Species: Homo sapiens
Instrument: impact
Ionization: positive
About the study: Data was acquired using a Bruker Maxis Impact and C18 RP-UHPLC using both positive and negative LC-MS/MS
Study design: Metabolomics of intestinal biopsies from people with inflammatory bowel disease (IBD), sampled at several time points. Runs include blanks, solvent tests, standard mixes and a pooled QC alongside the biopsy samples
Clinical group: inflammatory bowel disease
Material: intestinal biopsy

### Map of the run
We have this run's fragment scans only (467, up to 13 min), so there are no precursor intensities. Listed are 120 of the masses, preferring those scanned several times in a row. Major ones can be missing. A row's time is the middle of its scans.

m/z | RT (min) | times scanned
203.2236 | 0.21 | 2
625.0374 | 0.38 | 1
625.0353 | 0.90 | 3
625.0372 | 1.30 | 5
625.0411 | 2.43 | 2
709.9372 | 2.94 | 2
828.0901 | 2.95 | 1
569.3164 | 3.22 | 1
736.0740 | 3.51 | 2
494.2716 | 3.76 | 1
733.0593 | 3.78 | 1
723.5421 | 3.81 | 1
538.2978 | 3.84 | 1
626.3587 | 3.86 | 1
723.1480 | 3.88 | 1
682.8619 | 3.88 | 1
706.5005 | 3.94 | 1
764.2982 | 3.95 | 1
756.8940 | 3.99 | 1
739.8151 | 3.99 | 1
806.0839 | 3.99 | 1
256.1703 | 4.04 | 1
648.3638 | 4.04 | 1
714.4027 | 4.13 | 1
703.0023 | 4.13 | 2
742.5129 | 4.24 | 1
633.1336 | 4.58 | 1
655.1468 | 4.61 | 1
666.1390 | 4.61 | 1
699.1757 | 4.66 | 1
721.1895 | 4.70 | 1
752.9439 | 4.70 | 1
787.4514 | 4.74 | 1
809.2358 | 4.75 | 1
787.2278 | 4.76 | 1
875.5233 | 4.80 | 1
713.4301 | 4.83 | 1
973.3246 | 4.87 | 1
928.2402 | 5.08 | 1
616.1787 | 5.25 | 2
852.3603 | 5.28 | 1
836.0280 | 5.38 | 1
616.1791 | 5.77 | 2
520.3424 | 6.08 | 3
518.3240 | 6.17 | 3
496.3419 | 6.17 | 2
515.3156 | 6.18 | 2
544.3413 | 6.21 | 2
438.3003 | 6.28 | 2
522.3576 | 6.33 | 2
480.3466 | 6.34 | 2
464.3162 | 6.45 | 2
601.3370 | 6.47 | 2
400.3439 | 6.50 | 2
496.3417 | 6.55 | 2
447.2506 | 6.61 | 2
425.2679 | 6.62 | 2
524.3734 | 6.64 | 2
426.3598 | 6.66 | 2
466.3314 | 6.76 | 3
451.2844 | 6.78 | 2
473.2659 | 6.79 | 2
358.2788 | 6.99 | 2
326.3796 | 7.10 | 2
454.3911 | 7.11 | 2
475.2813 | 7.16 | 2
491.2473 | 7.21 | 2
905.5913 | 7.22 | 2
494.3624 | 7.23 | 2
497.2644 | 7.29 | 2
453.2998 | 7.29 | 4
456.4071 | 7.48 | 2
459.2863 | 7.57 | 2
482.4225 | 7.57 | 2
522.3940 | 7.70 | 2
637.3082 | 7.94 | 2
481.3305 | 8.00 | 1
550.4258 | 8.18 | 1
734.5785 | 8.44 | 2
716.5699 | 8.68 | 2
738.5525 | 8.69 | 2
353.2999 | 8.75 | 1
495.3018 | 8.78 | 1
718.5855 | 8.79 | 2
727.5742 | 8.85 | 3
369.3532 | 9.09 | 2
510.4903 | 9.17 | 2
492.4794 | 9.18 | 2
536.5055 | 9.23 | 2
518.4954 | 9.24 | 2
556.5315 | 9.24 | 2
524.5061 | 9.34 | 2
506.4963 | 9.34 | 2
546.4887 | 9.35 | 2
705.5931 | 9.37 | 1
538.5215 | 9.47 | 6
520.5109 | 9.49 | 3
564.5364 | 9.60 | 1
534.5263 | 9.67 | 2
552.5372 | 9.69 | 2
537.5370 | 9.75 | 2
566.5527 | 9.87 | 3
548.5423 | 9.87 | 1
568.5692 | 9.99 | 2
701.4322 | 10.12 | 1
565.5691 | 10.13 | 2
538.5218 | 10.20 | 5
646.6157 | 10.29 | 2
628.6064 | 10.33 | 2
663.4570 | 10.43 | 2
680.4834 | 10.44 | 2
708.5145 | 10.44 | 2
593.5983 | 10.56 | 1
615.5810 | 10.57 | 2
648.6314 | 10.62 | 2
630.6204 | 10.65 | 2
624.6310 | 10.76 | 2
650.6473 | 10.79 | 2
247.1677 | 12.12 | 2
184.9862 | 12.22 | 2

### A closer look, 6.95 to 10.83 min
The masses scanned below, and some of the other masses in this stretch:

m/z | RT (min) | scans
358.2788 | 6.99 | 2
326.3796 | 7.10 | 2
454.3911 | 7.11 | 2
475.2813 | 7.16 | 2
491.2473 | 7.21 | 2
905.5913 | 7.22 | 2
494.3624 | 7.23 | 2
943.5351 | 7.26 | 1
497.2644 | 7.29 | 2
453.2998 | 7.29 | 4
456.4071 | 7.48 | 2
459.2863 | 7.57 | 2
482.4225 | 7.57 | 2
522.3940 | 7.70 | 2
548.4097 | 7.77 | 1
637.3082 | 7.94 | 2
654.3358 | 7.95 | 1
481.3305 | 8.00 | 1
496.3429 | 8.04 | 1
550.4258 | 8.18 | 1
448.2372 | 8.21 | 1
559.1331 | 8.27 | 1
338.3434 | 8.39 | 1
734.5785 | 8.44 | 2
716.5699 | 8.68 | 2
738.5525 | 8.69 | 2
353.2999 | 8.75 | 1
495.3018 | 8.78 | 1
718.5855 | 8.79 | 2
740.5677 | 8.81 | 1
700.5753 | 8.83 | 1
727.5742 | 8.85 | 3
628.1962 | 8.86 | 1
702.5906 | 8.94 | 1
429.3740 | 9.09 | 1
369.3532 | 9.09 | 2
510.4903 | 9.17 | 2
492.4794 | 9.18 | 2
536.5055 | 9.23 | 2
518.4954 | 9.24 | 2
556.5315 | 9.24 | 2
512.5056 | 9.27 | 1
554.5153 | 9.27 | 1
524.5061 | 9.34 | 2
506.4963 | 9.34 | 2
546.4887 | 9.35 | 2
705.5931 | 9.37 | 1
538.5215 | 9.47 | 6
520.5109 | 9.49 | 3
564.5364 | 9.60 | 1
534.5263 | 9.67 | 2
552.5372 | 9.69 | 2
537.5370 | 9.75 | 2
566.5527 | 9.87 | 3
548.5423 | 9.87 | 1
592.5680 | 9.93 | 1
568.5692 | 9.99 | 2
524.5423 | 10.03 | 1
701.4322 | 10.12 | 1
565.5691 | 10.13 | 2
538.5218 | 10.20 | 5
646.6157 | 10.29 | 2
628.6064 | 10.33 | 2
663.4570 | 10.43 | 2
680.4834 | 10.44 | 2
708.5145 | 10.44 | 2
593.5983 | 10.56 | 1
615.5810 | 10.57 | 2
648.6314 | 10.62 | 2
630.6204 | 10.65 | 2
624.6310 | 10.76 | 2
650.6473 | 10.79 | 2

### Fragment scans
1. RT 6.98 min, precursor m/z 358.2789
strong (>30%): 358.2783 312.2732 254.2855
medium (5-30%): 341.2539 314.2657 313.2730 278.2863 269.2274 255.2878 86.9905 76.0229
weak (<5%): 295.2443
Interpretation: Best ion formula, uncertain: C20H40NO2S+.
Structure candidates for C20H39NO2S [M+H]+, most likely first: CCCCCCCCCCCCCCCCC1NC(C(=O)O)CS1 (in silico), p=15% | not listed, p=85%
Fragment ions: 86.9905: C3H3OS+ | 254.2855: C17H36N+ | 278.2863: C19H36N+ (CH4O2S lost) | 312.2732: C19H38NS+ (CH2O2 lost) | 341.2539: C20H37O2S+ (NH3 lost) | 358.2783: precursor

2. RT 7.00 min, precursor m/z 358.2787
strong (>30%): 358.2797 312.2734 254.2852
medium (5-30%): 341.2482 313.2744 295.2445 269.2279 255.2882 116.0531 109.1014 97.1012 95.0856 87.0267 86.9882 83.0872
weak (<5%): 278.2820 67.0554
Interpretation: Best ion formula, uncertain: C20H40NO2S+.
Structure candidates for C20H39NO2S [M+H]+, most likely first: CCCCCCCCCCCCCCCCC1NC(C(=O)O)CS1 (in silico), p=15% | not listed, p=85%
Fragment ions: 67.0554: C5H7+ | 87.0267: C4H7S+ | 95.0856: C7H11+ | 97.1012: C7H13+ | 109.1014: C8H13+ | 116.0531: C5H10NS+ | 254.2852: C17H36N+ | 312.2734: C19H38NS+ (CH2O2 lost) | 358.2797: precursor

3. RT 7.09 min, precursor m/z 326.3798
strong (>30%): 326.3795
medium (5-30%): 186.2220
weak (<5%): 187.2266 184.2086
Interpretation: Didecyl-dimethylammonium, CCCCCCCCCC[N+](C)(C)CCCCCCCCCC or a close isomer (C22H48N, [M]+).
Fragment ions: 186.2220: C12H28N+ | 326.3795: precursor

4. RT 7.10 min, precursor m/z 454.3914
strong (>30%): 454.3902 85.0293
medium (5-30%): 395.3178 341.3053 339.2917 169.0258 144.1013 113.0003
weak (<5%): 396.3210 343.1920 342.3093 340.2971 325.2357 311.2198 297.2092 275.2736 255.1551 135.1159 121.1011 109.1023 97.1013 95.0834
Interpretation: Level 3: CAR 20:1 | C27H51NO4 | [M+H]+.
Fragment ions: 85.0293: C4H5O2+ | 97.1013: C7H13+ | 109.1023: C8H13+ | 121.1011: C9H13+ | 275.2736: C20H35+ | 339.2917: C21H39O3+ | 341.3053: C21H41O3+ | 395.3178: C24H43O4+ (C3H9N lost) | 454.3902: precursor

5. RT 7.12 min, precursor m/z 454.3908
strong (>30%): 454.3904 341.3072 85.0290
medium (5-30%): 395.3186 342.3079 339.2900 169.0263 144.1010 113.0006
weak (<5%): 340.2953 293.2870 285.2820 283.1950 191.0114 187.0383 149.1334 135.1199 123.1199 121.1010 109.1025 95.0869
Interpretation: Best ion formula, uncertain: C27H52NO4+.
Fragment ions: 85.0290: C4H5O2+ | 109.1025: C8H13+ | 121.1010: C9H13+ | 149.1334: C11H17+ | 339.2900: C21H39O3+ | 341.3072: C21H41O3+ | 395.3186: C24H43O4+ (C3H9N lost) | 454.3904: precursor

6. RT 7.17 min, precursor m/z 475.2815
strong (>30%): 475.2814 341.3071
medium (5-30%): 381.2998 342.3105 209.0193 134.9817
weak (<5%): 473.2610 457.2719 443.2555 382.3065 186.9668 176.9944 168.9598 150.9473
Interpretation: Tentatively CCCCCCCCCCCCCCCCCC(=O)OCC(O)COP(=O)(O)OC or a related isomer (C22H45O7P, [M+Na]+).
Fragment ions: 134.9817: CH5NaO4P+ | 209.0193: C4H11NaO6P+ | 341.3071: C21H41O3+ | 381.2998: C21H42NaO4+ (CH3O3P lost) | 443.2555: C21H41NaO6P+ (CH4O lost) | 457.2719: C22H43NaO6P+ (H2O lost) | 475.2814: precursor

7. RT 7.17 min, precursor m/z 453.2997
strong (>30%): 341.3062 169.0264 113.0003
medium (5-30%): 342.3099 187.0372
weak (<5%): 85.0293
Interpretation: Tentatively CCCCCCCCCCCCCCCCCC(=O)OCC(O)COP(=O)(O)OC or a related isomer (C22H45O7P, [M+H]+). Likely class: Glycerophospholipids.
Fragment ions: 85.0293: C4H5O2+ | 113.0003: CH6O4P+ | 169.0264: C4H10O5P+ | 187.0372: C4H12O6P+ | 341.3062: C21H41O3+

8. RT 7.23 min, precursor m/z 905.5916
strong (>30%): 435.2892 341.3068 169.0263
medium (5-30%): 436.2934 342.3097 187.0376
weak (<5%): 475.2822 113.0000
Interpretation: Comes out with scan 6, and together they fit one molecule, C22H45O7P, as [M+Na]+ there and [2M+H]+ here. That would make the ion C44H91O14P2+.
Fragment ions: 113.0000: CH6O4P+ | 169.0263: C4H10O5P+ | 187.0376: C4H12O6P+ | 341.3068: C21H41O3+ | 475.2822: C24H44O7P+

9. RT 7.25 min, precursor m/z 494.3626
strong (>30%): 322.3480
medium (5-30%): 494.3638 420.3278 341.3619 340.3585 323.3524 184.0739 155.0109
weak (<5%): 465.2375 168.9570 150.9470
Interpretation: Lipid LPE O-20:1 (C25H52NO6P, [M+H]+); chains and positions are not fixed.
Fragment ions: 155.0109: C3H8O5P+ | 184.0739: C5H15NO4P+ | 322.3480: C22H44N+ | 340.3585: C22H46NO+ | 494.3638: precursor

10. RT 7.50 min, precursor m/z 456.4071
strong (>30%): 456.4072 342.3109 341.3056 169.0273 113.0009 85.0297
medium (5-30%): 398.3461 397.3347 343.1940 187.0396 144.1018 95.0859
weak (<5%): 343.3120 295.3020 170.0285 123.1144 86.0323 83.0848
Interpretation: acylcarnitine; CAR 20:0; C27H53NO4; [M+H]+. Branching and the place of the chain on the backbone are not determined.
Fragment ions: 85.0297: C4H5O2+ | 95.0859: C7H11+ | 144.1018: C7H14NO2+ | 295.3020: C20H39O+ | 341.3056: C21H41O3+ | 397.3347: C24H45O4+ (C3H9N lost) | 456.4072: precursor

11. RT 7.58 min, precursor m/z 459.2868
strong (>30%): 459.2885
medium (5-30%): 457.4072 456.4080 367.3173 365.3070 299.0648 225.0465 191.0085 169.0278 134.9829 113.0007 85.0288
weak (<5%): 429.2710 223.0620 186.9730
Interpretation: Likely formula C22H45O6P ([M+Na]+, ion C22H45NaO6P+).

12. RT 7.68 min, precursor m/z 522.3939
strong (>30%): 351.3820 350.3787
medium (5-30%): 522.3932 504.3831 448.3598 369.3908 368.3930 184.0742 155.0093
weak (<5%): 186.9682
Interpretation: Likely the lipid LPE O-22:1 (C27H56NO6P, [M+H]+). A better scan would help confirm this.
Fragment ions: 184.0742: C5H15NO4P+ | 350.3787: C24H48N+ | 504.3831: C27H55NO5P+ (H2O lost) | 522.3932: precursor

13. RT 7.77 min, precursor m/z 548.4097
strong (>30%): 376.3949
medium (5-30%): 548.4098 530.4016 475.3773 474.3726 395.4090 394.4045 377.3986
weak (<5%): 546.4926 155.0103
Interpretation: Likely the lipid LPE O-24:2 (C29H58NO6P, [M+H]+).
Fragment ions: 155.0103: C3H8O5P+ | 376.3949: C26H50N+ | 394.4045: C26H52NO+ | 474.3726: C26H53NO4P+ (C3H6O2 lost) | 530.4016: C29H57NO5P+ (H2O lost) | 548.4098: precursor

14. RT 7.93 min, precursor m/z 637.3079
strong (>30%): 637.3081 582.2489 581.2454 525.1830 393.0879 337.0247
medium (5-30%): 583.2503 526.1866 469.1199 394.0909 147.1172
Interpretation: Best ion formula, uncertain: C33H51O8P2+.
Structure candidates for C33H50O8P2 [M+H]+, most likely first: CC(C)(C)c1ccc(OP2(=O)OCC3(CO2)COP(=O)(Oc2ccc(C(C)(C)C)cc2C(C)(C)C)OC3)c(C(C)(C)C)c1, p=47% | not listed, p=53%
Fragment ions: 147.1172: C11H15+ | 337.0247: C11H15O8P2+ | 393.0879: C15H23O8P2+ | 469.1199: C21H27O8P2+ | 525.1830: C25H35O8P2+ | 581.2454: C29H43O8P2+ (C4H8 lost) | 637.3081: precursor

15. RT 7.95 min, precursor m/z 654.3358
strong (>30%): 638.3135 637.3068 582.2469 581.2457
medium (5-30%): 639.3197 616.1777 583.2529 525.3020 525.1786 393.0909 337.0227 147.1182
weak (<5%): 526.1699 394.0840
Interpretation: Best ion formula, uncertain: C33H54NO8P2+. This spectrum alone may not be enough to confirm it.
Fragment ions: 147.1182: C11H15+ | 393.0909: C18H21NO5P2+• | 394.0840: C14H22NO8P2+ | 581.2457: C29H43O8P2+ (C4H11N lost) | 637.3068: C33H51O8P2+ (NH3 lost) | 638.3135: C33H52O8P2+•

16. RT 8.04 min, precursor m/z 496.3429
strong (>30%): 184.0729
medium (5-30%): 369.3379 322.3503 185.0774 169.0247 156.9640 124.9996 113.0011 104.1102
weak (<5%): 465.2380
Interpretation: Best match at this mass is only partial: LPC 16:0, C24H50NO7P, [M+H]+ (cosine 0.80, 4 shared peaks). Formula: undetermined. By mass alone: 169.0247 C6H5N2O4+.

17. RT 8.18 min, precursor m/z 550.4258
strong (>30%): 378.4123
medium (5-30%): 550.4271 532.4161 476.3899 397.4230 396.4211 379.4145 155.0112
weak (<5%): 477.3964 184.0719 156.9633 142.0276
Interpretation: Likely formula C29H60NO6P ([M+H]+, ion C29H61NO6P+).
Fragment ions: 142.0276: C2H9NO4P+ | 155.0112: C3H8O5P+ | 378.4123: C26H52N+ | 396.4211: C26H54NO+ | 476.3899: C26H55NO4P+ (C3H6O2 lost) | 532.4161: C29H59NO5P+ (H2O lost) | 550.4271: precursor

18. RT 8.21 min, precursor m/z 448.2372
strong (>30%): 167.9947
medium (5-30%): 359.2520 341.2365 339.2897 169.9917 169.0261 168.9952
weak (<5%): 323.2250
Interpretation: Likely formula C25H37NO2S2 ([M+H]+, ion C25H38NO2S2+).
Structure candidates for C25H37NO2S2 [M+H]+, most likely first: CCCCCCC(O)CC=CCCCCCCCC(=O)Sc1nc2ccccc2s1 (in silico), p=19% | not listed, p=81%
Fragment ions: 167.9947: C7H6NS2+ | 341.2365: C22H31NO2+•

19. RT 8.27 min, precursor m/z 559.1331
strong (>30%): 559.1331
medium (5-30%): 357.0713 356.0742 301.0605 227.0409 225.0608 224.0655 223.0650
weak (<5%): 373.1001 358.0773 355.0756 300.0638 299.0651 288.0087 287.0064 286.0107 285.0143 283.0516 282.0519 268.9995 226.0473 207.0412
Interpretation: Likely siloxane background ion. A better scan would help confirm this.

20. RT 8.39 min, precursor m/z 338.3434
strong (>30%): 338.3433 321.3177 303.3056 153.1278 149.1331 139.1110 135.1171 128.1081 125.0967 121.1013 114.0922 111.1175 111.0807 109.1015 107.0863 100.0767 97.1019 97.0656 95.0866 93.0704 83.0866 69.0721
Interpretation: Likely formula C22H43NO ([M+H]+, ion C22H44NO+).
Fragment ions: 83.0866: C6H11+ | 93.0704: C7H9+ | 95.0866: C7H11+ | 97.0656: C6H9O+ | 97.1019: C7H13+ | 100.0767: C5H10NO+ | 107.0863: C8H11+ | 109.1015: C8H13+ | 111.0807: C7H11O+ | 111.1175: C8H15+ | 114.0922: C6H12NO+ | 121.1013: C9H13+ | 125.0967: C8H13O+ | 128.1081: C7H14NO+ | 135.1171: C10H15+ | 149.1331: C11H17+ | 153.1278: C10H17O+ | 303.3056: C22H39+ (H2O + NH3 lost) | 321.3177: C22H41O+ (NH3 lost) | 338.3433: precursor

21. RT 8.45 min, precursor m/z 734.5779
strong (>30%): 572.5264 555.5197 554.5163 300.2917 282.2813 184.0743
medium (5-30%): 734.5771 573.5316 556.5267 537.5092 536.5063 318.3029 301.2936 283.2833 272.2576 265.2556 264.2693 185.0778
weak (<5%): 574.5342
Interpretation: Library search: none. Formula: undetermined. Neutral losses: C6H10O5 to 572.5264, C6H12O6 to 554.5163.

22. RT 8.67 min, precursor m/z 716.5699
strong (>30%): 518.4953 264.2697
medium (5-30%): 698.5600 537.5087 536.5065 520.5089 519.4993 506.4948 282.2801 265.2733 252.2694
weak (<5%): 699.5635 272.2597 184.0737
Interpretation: Likely formula C40H77NO9 ([M+H]+, ion C40H78NO9+).
Fragment ions: 252.2694: C17H34N+ | 264.2697: C18H34N+ | 272.2597: C16H34NO2+ | 282.2801: C18H36NO+ | 506.4948: C33H64NO2+ | 518.4953: C34H64NO2+ | 520.5089: C34H66NO2+ | 536.5065: C34H66NO3+ | 698.5600: C40H76NO8+ (H2O lost)

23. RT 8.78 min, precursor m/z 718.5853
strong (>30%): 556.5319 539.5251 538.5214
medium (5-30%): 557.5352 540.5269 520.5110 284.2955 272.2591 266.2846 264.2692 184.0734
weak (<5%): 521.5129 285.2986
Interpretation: Likely the lipid HexCer 34:0;O3 (C40H79NO9, [M+H]+).
Fragment ions: 264.2692: C18H34N+ | 266.2846: C18H36N+ | 272.2591: C16H34NO2+ | 284.2955: C18H38NO+ | 520.5110: C34H66NO2+ | 538.5214: C34H68NO3+ | 556.5319: C34H70NO4+

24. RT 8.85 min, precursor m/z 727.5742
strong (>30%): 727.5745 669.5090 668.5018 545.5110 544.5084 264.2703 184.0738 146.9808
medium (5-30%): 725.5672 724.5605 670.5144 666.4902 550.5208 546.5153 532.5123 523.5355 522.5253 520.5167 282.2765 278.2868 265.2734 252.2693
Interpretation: Likely formula C39H81N2O6P ([M+Na]+, ion C39H81N2NaO6P+).
Fragment ions: 252.2693: C17H34N+ | 264.2703: C18H34N+ | 522.5253: C34H68NO2+ | 532.5123: C35H66NO2+ | 544.5084: C34H67NNaO2+ | 668.5018: C36H72NNaO6P+ (C3H9N lost)

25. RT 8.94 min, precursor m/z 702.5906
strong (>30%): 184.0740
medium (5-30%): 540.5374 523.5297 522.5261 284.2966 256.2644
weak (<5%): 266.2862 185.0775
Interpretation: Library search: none. Formula: undetermined. Neutral losses: C6H10O5 to 540.5374, C6H12O6 to 522.5261.

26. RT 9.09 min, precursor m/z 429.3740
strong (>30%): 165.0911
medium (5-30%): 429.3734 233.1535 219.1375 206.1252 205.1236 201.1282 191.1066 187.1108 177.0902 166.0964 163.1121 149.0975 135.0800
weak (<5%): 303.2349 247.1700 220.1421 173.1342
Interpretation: Best ion formula, uncertain: C29H49O2+. A better scan would help confirm this.
Structure candidates, most likely first: Cc1c(C)c2c(c(C)c1O)C=CC(C)(CCCC(C)CCCC(C)CCCC(C)C)O2 as [M+H]+, p=10% | Tocopherylquinone, CC1=C(C)C(=O)C(CCC(C)(O)CCCC(C)CCCC(C)CCCC(C)C)=C(C)C1=O as [M+H-H2O]+, p=7% | Cc1c(C)c2c(c(C)c1O)CCC(C)(CCCC(C)CCCC(C)CCCC(C)(C)O)O2 as [M+H-H2O]+, p=3% | 13-hydroxy-alpha-tocopherol, Cc1c(C)c2c(c(C)c1O)CCC(C)(CCCC(C)CCCC(C)CCCC(C)CO)O2 as [M+H-H2O]+, p=3% | not listed, p=77%
Fragment ions: 149.0975: C10H13O+ | 163.1121: C11H15O+ | 165.0911: C10H13O2+ | 191.1066: C12H15O2+ | 205.1236: C13H17O2+ | 233.1535: C15H21O2+ | 247.1700: C16H23O2+ | 429.3734: precursor

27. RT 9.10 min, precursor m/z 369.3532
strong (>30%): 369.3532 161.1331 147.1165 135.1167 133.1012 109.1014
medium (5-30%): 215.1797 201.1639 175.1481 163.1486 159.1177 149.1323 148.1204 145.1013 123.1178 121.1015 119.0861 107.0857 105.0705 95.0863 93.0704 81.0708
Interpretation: Tentatively Cholesterol, CC(C)CCCC(C)C1CCC2C3CC=C4CC(O)CCC4(C)C3CCC12C (C27H46O, [M+H-H2O]+). Likely class: Steroids and steroid derivatives.
Structure candidates for C27H46O [M+H-H2O]+, most likely first: Cholesterol, CC(C)CCCC(C)C1CCC2C3CC=C4CC(O)CCC4(C)C3CCC12C, p=59% | not listed, p=41%
Fragment ions: 81.0708: C6H9+ | 93.0704: C7H9+ | 95.0863: C7H11+ | 105.0705: C8H9+ | 107.0857: C8H11+ | 109.1014: C8H13+ | 119.0861: C9H11+ | 121.1015: C9H13+ | 123.1178: C9H15+ | 133.1012: C10H13+ | 135.1167: C10H15+ | 145.1013: C11H13+ | 147.1165: C11H15+ | 149.1323: C11H17+ | 159.1177: C12H15+ | 161.1331: C12H17+ | 163.1486: C12H19+ | 175.1481: C13H19+ | 201.1639: C15H21+ | 215.1797: C16H23+ | 369.3532: precursor

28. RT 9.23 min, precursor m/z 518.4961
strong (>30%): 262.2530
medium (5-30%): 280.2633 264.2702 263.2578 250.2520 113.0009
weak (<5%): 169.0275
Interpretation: Best ion formula, uncertain: C34H64NO2+. This ion alone may not settle the call.
Fragment ions: 262.2530: C18H32N+ | 264.2702: C18H34N+

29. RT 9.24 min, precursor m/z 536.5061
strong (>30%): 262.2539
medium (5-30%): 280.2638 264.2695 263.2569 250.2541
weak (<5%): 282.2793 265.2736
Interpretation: Tentatively the lipid Cer 34:2;O2 (C34H65NO3, [M+H]+).
Fragment ions: 250.2541: C17H32N+ | 262.2539: C18H32N+ | 264.2695: C18H34N+ | 280.2638: C18H34NO+ | 282.2793: C18H36NO+

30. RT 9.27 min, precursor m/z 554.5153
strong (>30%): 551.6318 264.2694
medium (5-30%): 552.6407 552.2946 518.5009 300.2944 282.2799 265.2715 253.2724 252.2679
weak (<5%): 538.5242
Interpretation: Best ion formula, uncertain: C34H68NO4+. This ion alone may not settle the call.
Fragment ions: 264.2694: C18H34N+ | 282.2799: C18H36NO+

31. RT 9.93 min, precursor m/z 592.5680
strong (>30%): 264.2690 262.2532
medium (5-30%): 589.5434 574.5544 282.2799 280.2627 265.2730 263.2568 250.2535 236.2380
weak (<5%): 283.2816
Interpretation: [M+H]+ of Cer 38:2;O2, C38H73NO3 (rule-based lipid annotation).
Fragment ions: 236.2380: C16H30N+ | 250.2535: C17H32N+ | 262.2532: C18H32N+ | 264.2690: C18H34N+ | 282.2799: C18H36NO+

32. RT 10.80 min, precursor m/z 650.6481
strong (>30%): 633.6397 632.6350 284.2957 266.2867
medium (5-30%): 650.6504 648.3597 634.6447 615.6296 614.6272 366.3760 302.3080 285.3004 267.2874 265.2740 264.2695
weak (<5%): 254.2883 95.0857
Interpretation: Tentatively the lipid Cer 42:1;O2 (C42H83NO3, [M+H]+).
Fragment ions: 95.0857: C7H11+ | 264.2695: C18H34N+ | 284.2957: C18H38NO+ | 302.3080: C18H40NO2+ | 366.3760: C24H48NO+ | 614.6272: C42H80NO+ (2 H2O lost) | 632.6350: C42H82NO2+ (H2O lost) | 650.6504: precursor

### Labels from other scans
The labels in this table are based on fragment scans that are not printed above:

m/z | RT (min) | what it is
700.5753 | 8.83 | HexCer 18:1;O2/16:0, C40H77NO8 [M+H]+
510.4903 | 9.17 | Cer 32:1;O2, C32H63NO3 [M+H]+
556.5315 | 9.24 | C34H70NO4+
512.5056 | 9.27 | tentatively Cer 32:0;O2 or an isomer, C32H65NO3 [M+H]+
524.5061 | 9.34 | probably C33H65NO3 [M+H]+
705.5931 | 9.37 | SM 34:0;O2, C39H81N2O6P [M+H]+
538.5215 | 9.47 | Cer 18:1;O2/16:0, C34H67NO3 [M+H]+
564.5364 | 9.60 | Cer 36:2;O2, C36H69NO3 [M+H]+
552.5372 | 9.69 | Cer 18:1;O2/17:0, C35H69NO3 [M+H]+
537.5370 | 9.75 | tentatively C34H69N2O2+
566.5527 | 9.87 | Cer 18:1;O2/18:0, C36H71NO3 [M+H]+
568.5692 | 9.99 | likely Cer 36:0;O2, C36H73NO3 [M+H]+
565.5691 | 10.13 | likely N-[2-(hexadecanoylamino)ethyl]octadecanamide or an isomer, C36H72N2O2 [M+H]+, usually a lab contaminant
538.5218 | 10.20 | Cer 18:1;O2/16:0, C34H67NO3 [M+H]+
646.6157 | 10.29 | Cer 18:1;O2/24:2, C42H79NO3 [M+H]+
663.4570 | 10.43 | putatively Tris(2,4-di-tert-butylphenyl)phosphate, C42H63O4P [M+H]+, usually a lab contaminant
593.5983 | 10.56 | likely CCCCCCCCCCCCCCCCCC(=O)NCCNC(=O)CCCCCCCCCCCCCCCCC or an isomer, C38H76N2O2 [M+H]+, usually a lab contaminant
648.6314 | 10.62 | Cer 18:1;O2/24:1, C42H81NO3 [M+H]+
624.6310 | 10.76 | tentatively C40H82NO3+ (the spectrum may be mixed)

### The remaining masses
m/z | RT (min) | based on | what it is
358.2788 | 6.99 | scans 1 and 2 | tentatively C20H40NO2S+
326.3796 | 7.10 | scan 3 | Didecyl-dimethylammonium or an isomer, C22H48N [M]+, usually a lab contaminant
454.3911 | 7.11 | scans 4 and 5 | CAR 20:1, C27H51NO4 [M+H]+
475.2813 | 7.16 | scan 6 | tentatively CCCCCCCCCCCCCCCCCC(=O)OCC(O)COP(=O)(O)OC or an isomer, C22H45O7P [M+Na]+
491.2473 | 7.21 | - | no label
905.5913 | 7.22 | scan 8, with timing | probably [2M+H]+ of the molecule that gives 453.2998 (tentatively CCCCCCCCCCCCCCCCCC(=O)OCC(O)COP(=O)(O)OC or an isomer)
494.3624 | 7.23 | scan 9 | LPE O-20:1, C25H52NO6P [M+H]+
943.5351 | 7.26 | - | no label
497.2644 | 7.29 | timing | probably [M+2Na-H]+ of the molecule that gives 453.2998 (tentatively CCCCCCCCCCCCCCCCCC(=O)OCC(O)COP(=O)(O)OC or an isomer)
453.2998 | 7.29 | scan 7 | tentatively CCCCCCCCCCCCCCCCCC(=O)OCC(O)COP(=O)(O)OC or an isomer, C22H45O7P [M+H]+
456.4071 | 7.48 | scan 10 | CAR 20:0, C27H53NO4 [M+H]+
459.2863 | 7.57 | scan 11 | probably C22H45O6P [M+Na]+
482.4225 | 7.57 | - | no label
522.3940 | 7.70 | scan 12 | likely LPE O-22:1, C27H56NO6P [M+H]+
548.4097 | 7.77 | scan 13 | likely LPE O-24:2, C29H58NO6P [M+H]+
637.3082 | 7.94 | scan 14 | tentatively C33H51O8P2+
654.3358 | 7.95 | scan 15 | tentatively C33H54NO8P2+
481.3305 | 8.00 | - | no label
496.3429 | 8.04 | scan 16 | no label
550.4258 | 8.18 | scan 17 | probably C29H60NO6P [M+H]+
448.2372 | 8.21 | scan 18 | probably C25H37NO2S2 [M+H]+
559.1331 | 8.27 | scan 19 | probably a siloxane background ion
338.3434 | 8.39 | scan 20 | probably C22H43NO [M+H]+
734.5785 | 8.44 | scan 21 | no label
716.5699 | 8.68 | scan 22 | probably C40H77NO9 [M+H]+
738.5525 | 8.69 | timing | probably [M+Na]+ of the molecule that gives 716.5699 (C40H77NO9)
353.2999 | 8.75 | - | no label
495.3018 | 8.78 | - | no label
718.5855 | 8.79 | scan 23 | likely HexCer 34:0;O3, C40H79NO9 [M+H]+
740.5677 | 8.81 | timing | probably [M+Na]+ of the molecule that gives 718.5855 (likely HexCer 34:0;O3)
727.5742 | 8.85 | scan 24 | probably C39H81N2O6P [M+Na]+
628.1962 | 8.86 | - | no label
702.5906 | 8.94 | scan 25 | no label
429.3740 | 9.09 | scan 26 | tentatively C29H49O2+
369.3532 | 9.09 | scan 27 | tentatively Cholesterol, C27H46O [M+H-H2O]+
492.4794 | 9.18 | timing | probably [M+H-H2O]+ of the molecule that gives 510.4903 (Cer 32:1;O2)
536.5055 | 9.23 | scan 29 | tentatively Cer 34:2;O2, C34H65NO3 [M+H]+
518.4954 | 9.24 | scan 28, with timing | probably [M+H-H2O]+ of the molecule that gives 536.5055 (tentatively Cer 34:2;O2)
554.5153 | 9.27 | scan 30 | tentatively C34H68NO4+
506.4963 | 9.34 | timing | probably [M+H-H2O]+ of the molecule that gives 524.5061 (C33H65NO3)
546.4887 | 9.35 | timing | probably [M+Na]+ of the molecule that gives 524.5061 (C33H65NO3)
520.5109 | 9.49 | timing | probably [M+H-H2O]+ of the molecule that gives 538.5215 (Cer 18:1;O2/16:0)
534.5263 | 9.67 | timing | probably [M+H-H2O]+ of the molecule that gives 552.5372 (Cer 18:1;O2/17:0)
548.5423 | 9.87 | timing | probably [M+H-H2O]+ of the molecule that gives 566.5527 (Cer 18:1;O2/18:0)
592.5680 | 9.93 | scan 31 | Cer 38:2;O2, C38H73NO3 [M+H]+
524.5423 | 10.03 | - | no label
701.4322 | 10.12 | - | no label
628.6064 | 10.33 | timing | probably [M+H-H2O]+ of the molecule that gives 646.6157 (Cer 18:1;O2/24:2)
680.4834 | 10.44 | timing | probably [M+NH4]+ of the molecule that gives 663.4570 (putatively Tris(2,4-di-tert-butylphenyl)phosphate), usually a lab contaminant
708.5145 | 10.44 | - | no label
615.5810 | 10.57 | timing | probably [M+Na]+ of the molecule that gives 593.5983 (C38H76N2O2), usually a lab contaminant
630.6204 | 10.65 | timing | probably [M+H-H2O]+ of the molecule that gives 648.6314 (Cer 18:1;O2/24:1)
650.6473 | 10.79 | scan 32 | tentatively Cer 42:1;O2, C42H83NO3 [M+H]+

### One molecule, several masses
- At 7.29 min, 3 masses probably come from one molecule, tentatively CCCCCCCCCCCCCCCCCC(=O)OCC(O)COP(=O)(O)OC or an isomer (C22H45O7P): 453.2998 [M+H]+, 497.2644 [M+2Na-H]+ and 905.5913 [2M+H]+.
- At 8.68 min, 2 masses probably come from one molecule, C40H77NO9: 716.5699 [M+H]+ and 738.5525 [M+Na]+.
- At 8.79 min, 2 masses probably come from one molecule, likely HexCer 34:0;O3 (C40H79NO9): 718.5855 [M+H]+ and 740.5677 [M+Na]+.
- At 9.17 min, 2 masses probably come from one molecule, Cer 32:1;O2 (C32H63NO3): 510.4903 [M+H]+ and 492.4794 [M+H-H2O]+.
- At 9.23 min, 2 masses probably come from one molecule, tentatively Cer 34:2;O2 (C34H65NO3): 536.5055 [M+H]+ and 518.4954 [M+H-H2O]+.
- At 9.34 min, 3 masses probably come from one molecule, C33H65NO3: 524.5061 [M+H]+, 546.4887 [M+Na]+ and 506.4963 [M+H-H2O]+.
- At 9.47 min, 2 masses probably come from one molecule, Cer 18:1;O2/16:0 (C34H67NO3): 538.5215 [M+H]+ and 520.5109 [M+H-H2O]+.
- At 9.69 min, 2 masses probably come from one molecule, Cer 18:1;O2/17:0 (C35H69NO3): 552.5372 [M+H]+ and 534.5263 [M+H-H2O]+.
- At 9.87 min, 2 masses probably come from one molecule, Cer 18:1;O2/18:0 (C36H71NO3): 566.5527 [M+H]+ and 548.5423 [M+H-H2O]+.
- At 10.29 min, 2 masses probably come from one molecule, Cer 18:1;O2/24:2 (C42H79NO3): 646.6157 [M+H]+ and 628.6064 [M+H-H2O]+.
- At 10.43 min, 2 masses probably come from one molecule, putatively Tris(2,4-di-tert-butylphenyl)phosphate (C42H63O4P), usually a lab contaminant: 663.4570 [M+H]+ and 680.4834 [M+NH4]+.
- At 10.56 min, 2 masses probably come from one molecule, likely CCCCCCCCCCCCCCCCCC(=O)NCCNC(=O)CCCCCCCCCCCCCCCCC or an isomer (C38H76N2O2), usually a lab contaminant: 593.5983 [M+H]+ and 615.5810 [M+Na]+.
- At 10.62 min, 2 masses probably come from one molecule, Cer 18:1;O2/24:1 (C42H81NO3): 648.6314 [M+H]+ and 630.6204 [M+H-H2O]+.